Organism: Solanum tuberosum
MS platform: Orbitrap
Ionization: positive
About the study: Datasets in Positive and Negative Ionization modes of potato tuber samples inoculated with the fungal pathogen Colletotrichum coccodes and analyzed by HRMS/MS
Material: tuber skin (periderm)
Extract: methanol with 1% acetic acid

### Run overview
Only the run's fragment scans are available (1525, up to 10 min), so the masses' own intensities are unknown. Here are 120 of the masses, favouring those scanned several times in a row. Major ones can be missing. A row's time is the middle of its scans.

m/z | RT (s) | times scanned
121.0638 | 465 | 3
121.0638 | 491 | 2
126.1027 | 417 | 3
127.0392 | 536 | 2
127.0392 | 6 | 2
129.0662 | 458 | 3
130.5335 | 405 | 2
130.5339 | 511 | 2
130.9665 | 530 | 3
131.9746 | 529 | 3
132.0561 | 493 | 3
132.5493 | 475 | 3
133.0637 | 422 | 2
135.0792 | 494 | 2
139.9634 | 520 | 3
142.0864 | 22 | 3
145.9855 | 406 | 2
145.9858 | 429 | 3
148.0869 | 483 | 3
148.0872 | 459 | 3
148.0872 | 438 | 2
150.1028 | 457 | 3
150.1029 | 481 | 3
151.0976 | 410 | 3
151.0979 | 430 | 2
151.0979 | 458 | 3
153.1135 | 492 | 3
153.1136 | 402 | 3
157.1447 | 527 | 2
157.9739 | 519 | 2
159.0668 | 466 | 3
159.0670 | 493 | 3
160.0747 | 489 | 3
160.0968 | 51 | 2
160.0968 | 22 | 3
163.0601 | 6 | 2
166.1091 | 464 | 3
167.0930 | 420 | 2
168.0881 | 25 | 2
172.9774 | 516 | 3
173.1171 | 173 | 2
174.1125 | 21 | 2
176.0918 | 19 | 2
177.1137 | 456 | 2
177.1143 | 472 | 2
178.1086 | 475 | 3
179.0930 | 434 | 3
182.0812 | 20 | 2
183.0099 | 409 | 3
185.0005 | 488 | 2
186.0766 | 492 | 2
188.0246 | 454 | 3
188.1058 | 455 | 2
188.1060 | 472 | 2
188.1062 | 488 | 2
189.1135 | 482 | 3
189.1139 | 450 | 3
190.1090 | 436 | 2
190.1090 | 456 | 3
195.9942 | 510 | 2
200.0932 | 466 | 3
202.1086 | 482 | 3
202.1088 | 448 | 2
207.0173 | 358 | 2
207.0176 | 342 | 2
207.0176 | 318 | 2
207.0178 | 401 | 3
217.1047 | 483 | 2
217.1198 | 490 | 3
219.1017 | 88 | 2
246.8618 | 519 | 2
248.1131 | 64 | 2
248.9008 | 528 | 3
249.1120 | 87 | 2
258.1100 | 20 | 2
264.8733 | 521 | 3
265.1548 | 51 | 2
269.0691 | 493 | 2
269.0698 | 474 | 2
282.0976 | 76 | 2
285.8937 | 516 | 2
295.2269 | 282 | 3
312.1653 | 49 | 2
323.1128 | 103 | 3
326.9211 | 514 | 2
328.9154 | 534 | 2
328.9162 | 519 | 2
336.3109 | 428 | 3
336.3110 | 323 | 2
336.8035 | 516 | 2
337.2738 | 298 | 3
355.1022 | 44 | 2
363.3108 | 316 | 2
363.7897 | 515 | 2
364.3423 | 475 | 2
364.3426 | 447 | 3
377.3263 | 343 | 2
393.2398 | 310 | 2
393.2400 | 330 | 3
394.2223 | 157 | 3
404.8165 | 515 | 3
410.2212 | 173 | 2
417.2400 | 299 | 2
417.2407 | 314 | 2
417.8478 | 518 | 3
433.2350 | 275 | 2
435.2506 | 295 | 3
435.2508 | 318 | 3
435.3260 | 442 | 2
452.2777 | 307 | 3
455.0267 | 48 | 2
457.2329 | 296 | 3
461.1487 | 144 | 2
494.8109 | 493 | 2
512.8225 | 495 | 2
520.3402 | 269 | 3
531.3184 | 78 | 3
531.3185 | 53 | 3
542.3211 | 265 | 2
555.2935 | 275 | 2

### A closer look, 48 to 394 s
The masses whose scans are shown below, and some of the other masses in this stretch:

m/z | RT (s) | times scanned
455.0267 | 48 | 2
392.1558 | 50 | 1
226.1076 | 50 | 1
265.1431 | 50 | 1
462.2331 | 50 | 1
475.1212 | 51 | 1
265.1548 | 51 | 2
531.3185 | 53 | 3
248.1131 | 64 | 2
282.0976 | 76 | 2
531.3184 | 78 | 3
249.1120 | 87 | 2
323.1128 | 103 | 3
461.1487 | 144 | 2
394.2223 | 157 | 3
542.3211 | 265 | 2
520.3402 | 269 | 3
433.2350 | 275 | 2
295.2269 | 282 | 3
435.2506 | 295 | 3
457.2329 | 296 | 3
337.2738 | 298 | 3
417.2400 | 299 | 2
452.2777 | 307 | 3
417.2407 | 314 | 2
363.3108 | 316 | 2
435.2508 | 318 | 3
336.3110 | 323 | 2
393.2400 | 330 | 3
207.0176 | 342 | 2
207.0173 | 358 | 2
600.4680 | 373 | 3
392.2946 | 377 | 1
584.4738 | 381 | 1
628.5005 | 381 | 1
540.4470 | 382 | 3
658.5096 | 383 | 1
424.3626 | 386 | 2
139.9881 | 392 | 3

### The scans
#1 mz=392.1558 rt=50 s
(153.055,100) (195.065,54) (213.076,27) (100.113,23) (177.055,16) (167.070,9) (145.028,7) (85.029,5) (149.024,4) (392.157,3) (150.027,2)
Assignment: Ion formula C16H26NO10+; adduct and structure open. Likely class: Organooxygen compounds.
Peaks: 85.029 C4H5O2+; 145.028 C9H5O2+; 153.055 C8H9O3+; 167.070 C9H11O3+; 177.055 C10H9O3+; 195.065 C10H11O4+; 213.076 C10H13O5+; 392.157 precursor

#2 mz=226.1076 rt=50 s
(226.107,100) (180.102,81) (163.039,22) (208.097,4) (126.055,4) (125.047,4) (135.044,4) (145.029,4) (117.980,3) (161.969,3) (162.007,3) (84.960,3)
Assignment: C11H16NO4+; most likely C11H15NO4 as [M+H]+. No structure assigned.
Structure candidates for C11H15NO4 [M+H]+, most likely first: CC(C)C(Nc1ccc(O)c(O)c1)C(=O)O (in silico) 0.12; other 0.88
Peaks: 126.055 C6H8NO2+; 135.044 C8H7O2+ loss of C3H9NO2; 145.029 C9H5O2+; 163.039 C9H7O3+; 180.102 C10H14NO2+ loss of CH2O2; 208.097 C11H14NO3+ loss of H2O; 226.107 precursor

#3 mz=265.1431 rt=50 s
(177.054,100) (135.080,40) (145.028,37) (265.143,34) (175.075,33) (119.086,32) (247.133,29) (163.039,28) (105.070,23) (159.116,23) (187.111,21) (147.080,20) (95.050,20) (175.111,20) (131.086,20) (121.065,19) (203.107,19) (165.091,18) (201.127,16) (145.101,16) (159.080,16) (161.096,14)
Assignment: Ion formula C15H21O4+; adduct and structure open.
Peaks: 95.050 C6H7O+; 105.070 C8H9+; 119.086 C9H11+; 121.065 C8H9O+; 131.086 C10H11+; 135.080 C9H11O+; 145.028 C9H5O2+; 145.101 C11H13+; 147.080 C10H11O+; 159.080 C11H11O+; 159.116 C12H15+; 161.096 C11H13O+; 163.039 C9H7O3+; 165.091 C10H13O2+; 175.075 C11H11O2+ loss of C4H10O2; 175.111 C12H15O+ loss of C3H6O3; 177.054 C10H9O3+ loss of C5H12O; 201.127 C14H17O+ loss of CH2O2 + H2O; 203.107 C13H15O2+ loss of C2H6O2; 247.133 C15H19O3+ loss of H2O; 265.143 precursor

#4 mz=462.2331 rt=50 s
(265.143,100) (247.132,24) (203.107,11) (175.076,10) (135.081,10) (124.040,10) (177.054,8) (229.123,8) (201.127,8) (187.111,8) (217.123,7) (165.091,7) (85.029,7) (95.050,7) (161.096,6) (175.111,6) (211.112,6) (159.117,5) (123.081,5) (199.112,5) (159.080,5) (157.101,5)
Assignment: C21H36NO10+; most likely C21H32O10 as [M+NH4]+. No structure assigned. Likely class: Prenol lipids.
Structure candidates for C21H32O10 [M+NH4]+, most likely first: dihydrophaseic acid 4-O-glucoside, CC(C=CC1(O)C2(C)COC1(C)CC(OC1OC(CO)C(O)C(O)C1O)C2)=CC(=O)O 0.27; CC1C2(OC3OC(CO)C(O)C(O)C3O)CC34CC(=O)OC3(CC(O)C4C)C1(C)CO2 0.05; other 0.68
Peaks: 85.029 C4H5O2+; 95.050 C6H7O+; 123.081 C8H11O+; 135.081 C9H11O+; 157.101 C12H13+; 159.080 C11H11O+; 159.117 C12H15+; 161.096 C11H13O+; 165.091 C10H13O2+; 175.076 C11H11O2+; 177.054 C10H9O3+; 187.111 C13H15O+; 199.112 C14H15O+; 201.127 C14H17O+; 203.107 C13H15O2+; 211.112 C15H15O+; 217.123 C14H17O2+; 229.123 C15H17O2+; 247.132 C15H19O3+; 265.143 C15H21O4+

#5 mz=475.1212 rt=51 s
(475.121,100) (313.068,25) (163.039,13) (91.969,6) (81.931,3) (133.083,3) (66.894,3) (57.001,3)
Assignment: Ion formula C21H24NaO11+; adduct and structure open.
Peaks: 163.039 C9H7O3+; 313.068 C15H14NaO6+; 475.121 precursor

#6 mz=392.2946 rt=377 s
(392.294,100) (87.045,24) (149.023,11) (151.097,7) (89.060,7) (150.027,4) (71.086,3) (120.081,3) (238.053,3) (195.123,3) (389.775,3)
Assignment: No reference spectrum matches. No formula scored well. Fragments with one fitting formula: 120.081 C8H10N+, 89.060 C4H9O2+, 87.045 C4H7O2+, 71.086 C5H11+.

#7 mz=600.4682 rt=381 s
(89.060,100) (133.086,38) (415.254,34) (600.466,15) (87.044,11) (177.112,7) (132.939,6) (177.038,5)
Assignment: [M+NH4]+ of C30H62O10; probably Polidocanol, CCCCCCCCCCCCOCCOCCOCCOCCOCCOCCOCCOCCOCCO or a near isomer. Likely class: Organooxygen compounds.
Peaks: 87.044 C4H7O2+; 89.060 C4H9O2+; 133.086 C6H13O3+; 177.112 C8H17O4+; 415.254 C18H39O10+; 600.466 precursor

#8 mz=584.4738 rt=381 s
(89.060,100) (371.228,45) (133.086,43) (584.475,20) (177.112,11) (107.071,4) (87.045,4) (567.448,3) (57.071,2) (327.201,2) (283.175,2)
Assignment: Tentatively CCCCCCCCCCCCCCOCCOCCOCCOCCOCCOCCOCCOCCO or a related isomer (C30H62O9, [M+NH4]+).
Peaks: 89.060 C4H9O2+; 133.086 C6H13O3+; 177.112 C8H17O4+; 371.228 C16H35O9+; 584.475 precursor

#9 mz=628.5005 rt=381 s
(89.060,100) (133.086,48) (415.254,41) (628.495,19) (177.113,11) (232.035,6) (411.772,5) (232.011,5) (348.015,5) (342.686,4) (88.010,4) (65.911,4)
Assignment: Tentatively CCCCCCCCCCCCCCOCCOCCOCCOCCOCCOCCOCCOCCOCCO or a related isomer (C32H66O10, [M+NH4]+).
Peaks: 89.060 C4H9O2+; 133.086 C6H13O3+; 177.113 C8H17O4+; 415.254 C18H39O10+; 628.495 precursor

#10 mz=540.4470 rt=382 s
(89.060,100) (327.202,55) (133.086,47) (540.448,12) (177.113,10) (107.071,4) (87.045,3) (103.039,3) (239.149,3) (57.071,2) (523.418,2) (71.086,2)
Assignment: Tentatively CCCCCCCCCCCCCCOCCOCCOCCOCCOCCOCCOCCO or a related isomer (C28H58O8, [M+NH4]+).
Peaks: 327.202 C14H31O8+; 540.448 precursor

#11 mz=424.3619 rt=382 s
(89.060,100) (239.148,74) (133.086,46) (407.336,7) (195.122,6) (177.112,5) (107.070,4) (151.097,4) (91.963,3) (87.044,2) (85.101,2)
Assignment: [M+NH4]+ of C22H46O6; probably Laureth-5, CCCCCCCCCCCCOCCOCCOCCOCCOCCO or a near isomer. Likely class: Organooxygen compounds.
Structure candidates for C22H46O6 [M+NH4]+, most likely first: Laureth-5, CCCCCCCCCCCCOCCOCCOCCOCCOCCO 0.49; CCCCCCCCCCC(C)OCCOCCOCCOCCOCCO 0.17; CCCCCCCCCC(CC)OCCOCCOCCOCCOCCO 0.09; CCCCCCCC(CCCC)OCCOCCOCCOCCOCCO 0.04; other 0.21
Peaks: 107.070 C4H11O3+; 151.097 C6H15O4+; 195.122 C8H19O5+; 407.336 C22H47O6+ loss of NH3

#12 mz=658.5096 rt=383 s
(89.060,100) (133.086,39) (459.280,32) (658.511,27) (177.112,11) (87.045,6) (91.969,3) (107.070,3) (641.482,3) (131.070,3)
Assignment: C33H72NO11+; most likely C33H68O11 as [M+NH4]+. No structure assigned. Likely class: Organooxygen compounds.
Structure candidates for C33H68O11 [M+NH4]+, most likely first: C13-Alcohol-10-ethoxylate, CCCCCCCCCCCCCOCCOCCOCCOCCOCCOCCOCCOCCOCCOCCO 0.23; CCCCCCCCCCCC(C)OCCOCCOCCOCCOCCOCCOCCOCCOCCOCCO 0.20; CC(C)CCCCCCCCCCOCCOCCOCCOCCOCCOCCOCCOCCOCCOCCO 0.05; other 0.52
Peaks: 87.045 C4H7O2+; 89.060 C4H9O2+; 133.086 C6H13O3+; 177.112 C8H17O4+; 459.280 C20H43O11+; 658.511 precursor

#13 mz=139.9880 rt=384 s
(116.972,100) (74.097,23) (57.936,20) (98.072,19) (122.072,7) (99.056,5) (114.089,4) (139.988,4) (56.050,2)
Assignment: Likely inorganic or metal-containing ion. A better scan would help confirm this.

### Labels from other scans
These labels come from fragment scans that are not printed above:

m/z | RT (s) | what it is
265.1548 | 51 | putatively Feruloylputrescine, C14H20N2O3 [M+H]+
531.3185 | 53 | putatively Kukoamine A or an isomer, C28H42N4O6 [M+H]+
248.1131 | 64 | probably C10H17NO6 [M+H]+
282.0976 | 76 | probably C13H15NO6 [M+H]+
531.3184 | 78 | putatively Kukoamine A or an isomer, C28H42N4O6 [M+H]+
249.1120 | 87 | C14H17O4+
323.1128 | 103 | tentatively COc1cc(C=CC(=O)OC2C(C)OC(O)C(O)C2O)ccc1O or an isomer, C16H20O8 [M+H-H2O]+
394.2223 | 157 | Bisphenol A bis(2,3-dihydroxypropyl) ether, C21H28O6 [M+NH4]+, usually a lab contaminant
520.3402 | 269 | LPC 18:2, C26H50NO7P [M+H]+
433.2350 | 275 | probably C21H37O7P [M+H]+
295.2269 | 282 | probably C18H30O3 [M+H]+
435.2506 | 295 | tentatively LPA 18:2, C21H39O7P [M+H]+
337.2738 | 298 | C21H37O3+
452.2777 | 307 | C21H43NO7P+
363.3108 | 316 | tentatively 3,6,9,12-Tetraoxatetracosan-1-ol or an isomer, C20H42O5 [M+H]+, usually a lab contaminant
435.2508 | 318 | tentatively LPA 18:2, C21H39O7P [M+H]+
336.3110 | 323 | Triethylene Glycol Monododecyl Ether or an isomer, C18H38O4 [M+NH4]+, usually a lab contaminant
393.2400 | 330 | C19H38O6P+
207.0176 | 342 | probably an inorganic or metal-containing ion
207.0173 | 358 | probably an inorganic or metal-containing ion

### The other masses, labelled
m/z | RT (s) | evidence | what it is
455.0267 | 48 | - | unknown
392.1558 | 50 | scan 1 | C16H26NO10+
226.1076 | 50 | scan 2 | probably C11H15NO4 [M+H]+
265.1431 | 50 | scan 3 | C15H21O4+
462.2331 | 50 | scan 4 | probably C21H32O10 [M+NH4]+
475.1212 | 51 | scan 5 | C21H24NaO11+
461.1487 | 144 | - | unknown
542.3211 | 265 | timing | probably [M+Na]+ of the molecule that gives 520.3402 (LPC 18:2)
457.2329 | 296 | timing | probably [M+Na]+ of the molecule that gives 435.2506 (tentatively LPA 18:2)
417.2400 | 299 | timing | probably [M+H-H2O]+ of the molecule that gives 435.2506 (tentatively LPA 18:2)
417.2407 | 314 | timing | probably [M+H-H2O]+ of the molecule that gives 435.2508 (tentatively LPA 18:2)
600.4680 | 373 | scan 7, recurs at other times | likely Polidocanol or an isomer, C30H62O10 [M+NH4]+, usually a lab contaminant (perhaps background, or a peak's tail)
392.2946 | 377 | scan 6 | unknown
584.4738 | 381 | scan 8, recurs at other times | tentatively CCCCCCCCCCCCCCOCCOCCOCCOCCOCCOCCOCCOCCO or an isomer, C30H62O9 [M+NH4]+, usually a lab contaminant (perhaps background, or a peak's tail)
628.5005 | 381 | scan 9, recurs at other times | tentatively CCCCCCCCCCCCCCOCCOCCOCCOCCOCCOCCOCCOCCOCCO or an isomer, C32H66O10 [M+NH4]+, usually a lab contaminant (perhaps background, or a peak's tail)
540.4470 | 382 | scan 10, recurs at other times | tentatively CCCCCCCCCCCCCCOCCOCCOCCOCCOCCOCCOCCO or an isomer, C28H58O8 [M+NH4]+, usually a lab contaminant (perhaps background, or a peak's tail)
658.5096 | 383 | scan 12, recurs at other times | probably C33H68O11 [M+NH4]+ (perhaps background, or a peak's tail)
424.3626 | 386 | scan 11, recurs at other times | likely Laureth-5 or an isomer, C22H46O6 [M+NH4]+, usually a lab contaminant (perhaps background, or a peak's tail)
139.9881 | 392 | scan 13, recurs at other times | probably an inorganic or metal-containing ion (perhaps background, or a peak's tail)

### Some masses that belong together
- At 269 s, 2 masses probably come from one molecule, LPC 18:2 (C26H50NO7P): 520.3402 [M+H]+ and 542.3211 [M+Na]+.
- At 295 s, 3 masses probably come from one molecule, tentatively LPA 18:2 (C21H39O7P): 435.2506 [M+H]+, 457.2329 [M+Na]+ and 417.2400 [M+H-H2O]+.
- At 318 s, 2 masses probably come from one molecule, tentatively LPA 18:2 (C21H39O7P): 435.2508 [M+H]+ and 417.2407 [M+H-H2O]+.